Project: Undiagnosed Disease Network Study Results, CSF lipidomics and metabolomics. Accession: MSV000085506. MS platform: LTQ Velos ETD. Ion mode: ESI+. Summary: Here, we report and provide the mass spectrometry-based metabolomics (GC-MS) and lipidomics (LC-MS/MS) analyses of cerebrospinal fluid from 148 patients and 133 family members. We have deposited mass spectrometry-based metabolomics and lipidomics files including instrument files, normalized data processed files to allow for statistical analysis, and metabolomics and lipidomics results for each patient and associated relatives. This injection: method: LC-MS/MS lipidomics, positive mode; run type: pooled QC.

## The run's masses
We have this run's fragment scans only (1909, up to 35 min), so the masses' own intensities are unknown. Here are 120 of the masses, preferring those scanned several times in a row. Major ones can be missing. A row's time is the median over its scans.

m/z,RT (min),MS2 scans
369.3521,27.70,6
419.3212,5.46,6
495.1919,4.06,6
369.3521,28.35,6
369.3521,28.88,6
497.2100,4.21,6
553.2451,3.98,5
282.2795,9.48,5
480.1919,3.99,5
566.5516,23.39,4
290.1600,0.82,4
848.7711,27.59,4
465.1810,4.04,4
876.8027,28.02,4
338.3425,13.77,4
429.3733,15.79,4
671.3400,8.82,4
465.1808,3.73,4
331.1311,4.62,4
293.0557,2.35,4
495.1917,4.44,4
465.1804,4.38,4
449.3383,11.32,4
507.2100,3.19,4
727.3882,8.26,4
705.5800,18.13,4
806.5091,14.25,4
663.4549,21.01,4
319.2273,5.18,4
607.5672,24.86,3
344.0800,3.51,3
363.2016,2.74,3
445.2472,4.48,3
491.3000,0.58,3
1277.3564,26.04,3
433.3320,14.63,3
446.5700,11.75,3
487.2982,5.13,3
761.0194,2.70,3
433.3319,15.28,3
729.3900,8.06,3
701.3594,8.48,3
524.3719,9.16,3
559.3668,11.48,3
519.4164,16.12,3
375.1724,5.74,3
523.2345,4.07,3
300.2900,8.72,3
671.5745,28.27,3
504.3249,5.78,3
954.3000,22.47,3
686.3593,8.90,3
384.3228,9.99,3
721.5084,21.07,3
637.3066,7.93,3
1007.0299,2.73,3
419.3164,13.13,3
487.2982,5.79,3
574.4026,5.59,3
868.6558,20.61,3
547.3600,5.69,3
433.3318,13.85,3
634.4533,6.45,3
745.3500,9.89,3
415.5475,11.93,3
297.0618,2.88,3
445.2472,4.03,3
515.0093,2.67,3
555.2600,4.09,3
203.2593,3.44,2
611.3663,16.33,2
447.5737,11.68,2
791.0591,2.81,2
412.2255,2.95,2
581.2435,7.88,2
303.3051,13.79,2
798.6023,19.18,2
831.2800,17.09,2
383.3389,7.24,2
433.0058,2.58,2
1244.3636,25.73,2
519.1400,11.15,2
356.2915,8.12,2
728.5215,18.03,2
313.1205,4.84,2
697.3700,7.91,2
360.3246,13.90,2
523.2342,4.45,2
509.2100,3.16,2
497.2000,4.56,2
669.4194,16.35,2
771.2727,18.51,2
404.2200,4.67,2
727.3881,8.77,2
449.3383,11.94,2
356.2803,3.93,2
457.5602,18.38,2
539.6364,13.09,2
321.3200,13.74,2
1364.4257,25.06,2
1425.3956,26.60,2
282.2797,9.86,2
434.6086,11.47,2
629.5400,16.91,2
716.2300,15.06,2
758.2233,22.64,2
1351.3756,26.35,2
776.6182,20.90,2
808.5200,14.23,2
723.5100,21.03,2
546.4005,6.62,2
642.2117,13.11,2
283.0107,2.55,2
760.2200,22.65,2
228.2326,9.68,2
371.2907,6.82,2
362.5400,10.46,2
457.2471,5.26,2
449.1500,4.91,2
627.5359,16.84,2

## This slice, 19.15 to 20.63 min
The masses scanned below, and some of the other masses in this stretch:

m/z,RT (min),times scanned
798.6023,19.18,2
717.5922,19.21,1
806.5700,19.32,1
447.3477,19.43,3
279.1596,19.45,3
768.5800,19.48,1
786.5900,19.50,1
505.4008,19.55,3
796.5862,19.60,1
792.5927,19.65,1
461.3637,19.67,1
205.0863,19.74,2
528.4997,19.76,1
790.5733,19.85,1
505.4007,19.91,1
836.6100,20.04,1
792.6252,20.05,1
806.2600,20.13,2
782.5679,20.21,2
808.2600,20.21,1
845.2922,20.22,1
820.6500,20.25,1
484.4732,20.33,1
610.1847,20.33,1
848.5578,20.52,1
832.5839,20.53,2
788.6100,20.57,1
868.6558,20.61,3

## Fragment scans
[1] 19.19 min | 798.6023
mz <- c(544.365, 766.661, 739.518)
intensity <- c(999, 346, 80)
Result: Composition C45H85NO8P+; not identified further. A better scan would help confirm this. Some main peaks are unassigned, so the spectrum may be mixed.

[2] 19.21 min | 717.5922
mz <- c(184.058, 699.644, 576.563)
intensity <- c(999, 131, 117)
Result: Ion formula probably C40H82N2O6P+. A better scan would help confirm this. Some main peaks are unassigned, so the spectrum may be mixed.

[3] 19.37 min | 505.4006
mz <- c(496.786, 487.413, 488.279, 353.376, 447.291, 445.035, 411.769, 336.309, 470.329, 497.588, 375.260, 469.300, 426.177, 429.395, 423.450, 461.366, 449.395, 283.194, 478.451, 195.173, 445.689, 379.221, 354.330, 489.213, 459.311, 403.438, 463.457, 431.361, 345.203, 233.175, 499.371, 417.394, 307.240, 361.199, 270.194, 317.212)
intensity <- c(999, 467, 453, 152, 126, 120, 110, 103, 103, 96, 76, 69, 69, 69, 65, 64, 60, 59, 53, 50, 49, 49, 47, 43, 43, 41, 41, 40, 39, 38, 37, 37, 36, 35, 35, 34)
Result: Ion formula probably C30H53N2O4+. A better scan would help confirm this.

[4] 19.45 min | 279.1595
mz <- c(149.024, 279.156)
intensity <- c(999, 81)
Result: C16H23O4+; most likely C16H22O4 as [M+H]+. No structure assigned. Estimated probability 0.83.
Peaks: 149.024 C8H5O3+

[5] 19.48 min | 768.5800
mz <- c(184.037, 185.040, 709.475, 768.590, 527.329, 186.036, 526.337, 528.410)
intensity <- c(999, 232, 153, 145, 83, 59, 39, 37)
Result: Ion formula probably C44H81NO7P+. The selected precursor is its M+2 isotope peak. Estimated probability 0.63.

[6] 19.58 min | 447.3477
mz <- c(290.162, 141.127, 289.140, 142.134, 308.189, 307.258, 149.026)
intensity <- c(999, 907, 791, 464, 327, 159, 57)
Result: Ion formula probably C28H47O4+. Some main peaks are unassigned, so the spectrum may be mixed.

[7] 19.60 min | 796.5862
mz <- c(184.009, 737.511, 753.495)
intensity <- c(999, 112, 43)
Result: Ion formula probably C45H83NO8P+. A better scan would help confirm this.

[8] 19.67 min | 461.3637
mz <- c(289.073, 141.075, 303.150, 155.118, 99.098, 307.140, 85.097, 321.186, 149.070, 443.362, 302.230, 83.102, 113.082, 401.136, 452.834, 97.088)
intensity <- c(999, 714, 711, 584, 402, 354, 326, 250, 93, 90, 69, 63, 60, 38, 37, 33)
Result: Ion formula probably C29H49O4+. A better scan would help confirm this. Some main peaks are unassigned, so the spectrum may be mixed.

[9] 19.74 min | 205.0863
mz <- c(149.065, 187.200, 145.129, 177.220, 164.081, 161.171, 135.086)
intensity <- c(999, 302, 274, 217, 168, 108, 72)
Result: Ion formula probably C12H13O3+. A better scan would help confirm this. Some main peaks are unassigned, so the spectrum may be mixed.

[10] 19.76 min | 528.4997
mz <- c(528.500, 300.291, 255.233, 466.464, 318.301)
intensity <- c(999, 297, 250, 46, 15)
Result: Ion formula probably C32H66NO4+. Estimated probability 0.53.
Chance of each structure for C32H65NO4 [M+H]+: CCCCCCCCCCCCCC(=O)OCCN(CCCCCCCCCCCC)CCOCCO (in silico): 0.10; other: 0.90
Peaks: 255.233 C16H31O2+; 300.291 C18H38NO2+; 318.301 C18H40NO3+; 466.464 C30H60NO2+ (C2H6O2 lost); 528.500 C32H66NO4+ precursor

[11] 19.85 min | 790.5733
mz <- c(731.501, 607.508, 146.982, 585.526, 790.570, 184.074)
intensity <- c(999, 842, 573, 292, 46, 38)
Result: C44H82NNaO7P+; most likely C44H82NO7P as [M+Na]+. No structure assigned. Estimated probability 0.75. Likely class: Glycerophospholipids.
Peaks: 146.982 C2H5NaO4P+; 585.526 C39H69O3+; 731.501 C41H73NaO7P+ (C3H9N lost); 790.570 C44H82NNaO7P+ precursor

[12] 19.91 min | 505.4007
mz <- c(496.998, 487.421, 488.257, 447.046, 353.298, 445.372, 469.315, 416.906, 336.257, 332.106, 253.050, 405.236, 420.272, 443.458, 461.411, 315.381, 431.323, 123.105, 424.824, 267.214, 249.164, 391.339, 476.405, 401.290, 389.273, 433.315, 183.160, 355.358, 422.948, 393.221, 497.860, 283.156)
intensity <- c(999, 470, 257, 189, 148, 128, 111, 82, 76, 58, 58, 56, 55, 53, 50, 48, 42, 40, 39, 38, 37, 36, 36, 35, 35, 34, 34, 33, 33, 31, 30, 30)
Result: Ion formula probably C30H53N2O4+. A better scan would help confirm this. Some main peaks are unassigned, so the spectrum may be mixed.

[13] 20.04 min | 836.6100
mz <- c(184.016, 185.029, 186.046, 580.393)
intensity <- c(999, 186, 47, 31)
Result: A weak lead: PC 40:6, C48H84NO8P, [M+H]+. The selected precursor is its M+2 isotope peak. Estimated probability 0.66.

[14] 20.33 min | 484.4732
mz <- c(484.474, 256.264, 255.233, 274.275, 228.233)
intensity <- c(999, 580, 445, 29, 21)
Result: Composition C30H62NO3+; not identified further. Estimated probability 0.92.
Peaks: 255.233 C16H31O2+; 256.264 C16H34NO+; 274.275 C16H36NO2+; 484.474 C30H62NO3+ precursor

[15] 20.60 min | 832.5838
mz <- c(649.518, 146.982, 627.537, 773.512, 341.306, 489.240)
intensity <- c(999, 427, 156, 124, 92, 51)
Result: A weak lead: PC 38:4, C46H84NO8P, [M+Na]+. Estimated probability 0.50.
Peaks: 146.982 C2H5NaO4P+; 341.306 C21H41O3+; 489.240 C25H39NaO6P+; 627.537 C41H71O4+; 773.512 C43H75NaO8P+ (C3H9N lost)

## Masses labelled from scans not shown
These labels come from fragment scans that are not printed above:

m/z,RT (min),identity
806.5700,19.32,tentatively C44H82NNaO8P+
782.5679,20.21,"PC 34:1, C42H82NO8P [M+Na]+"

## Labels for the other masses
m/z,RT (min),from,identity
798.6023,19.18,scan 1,probably C45H85NO8P+ (the spectrum may be mixed)
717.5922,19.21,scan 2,tentatively C40H82N2O6P+ (the spectrum may be mixed)
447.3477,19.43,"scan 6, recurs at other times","tentatively C28H47O4+ (the spectrum may be mixed) (perhaps background, or a peak's tail)"
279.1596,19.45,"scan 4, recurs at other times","probably C16H22O4 [M+H]+ (perhaps background, or a peak's tail)"
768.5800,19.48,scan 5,perhaps an isotope peak of C44H81NO7P+
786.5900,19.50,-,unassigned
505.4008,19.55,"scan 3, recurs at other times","tentatively C30H53N2O4+ (perhaps background, or a peak's tail)"
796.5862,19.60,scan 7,tentatively C45H83NO8P+
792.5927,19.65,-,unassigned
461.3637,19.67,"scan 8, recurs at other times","tentatively C29H49O4+ (the spectrum may be mixed) (perhaps background, or a peak's tail)"
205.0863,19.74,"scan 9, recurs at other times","tentatively C12H13O3+ (the spectrum may be mixed) (perhaps background, or a peak's tail)"
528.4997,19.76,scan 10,tentatively C32H66NO4+
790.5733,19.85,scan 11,probably C44H82NO7P [M+Na]+
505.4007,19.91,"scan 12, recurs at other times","tentatively C30H53N2O4+ (the spectrum may be mixed) (perhaps background, or a peak's tail)"
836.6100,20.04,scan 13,perhaps an isotope peak of C48H85NO8P+
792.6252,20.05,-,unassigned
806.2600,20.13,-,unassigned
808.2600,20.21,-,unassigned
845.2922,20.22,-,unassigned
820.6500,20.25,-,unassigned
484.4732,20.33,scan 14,C30H62NO3+
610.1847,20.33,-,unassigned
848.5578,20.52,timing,probably [M+K]+ of the molecule that gives 832.5839 (tentatively PC 38:4)
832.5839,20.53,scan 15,"tentatively PC 38:4, C46H84NO8P [M+Na]+"
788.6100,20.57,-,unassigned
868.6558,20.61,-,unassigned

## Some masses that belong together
- At 20.53 min, 2 masses probably come from one molecule, tentatively PC 38:4 (C46H84NO8P): 832.5839 [M+Na]+ and 848.5578 [M+K]+.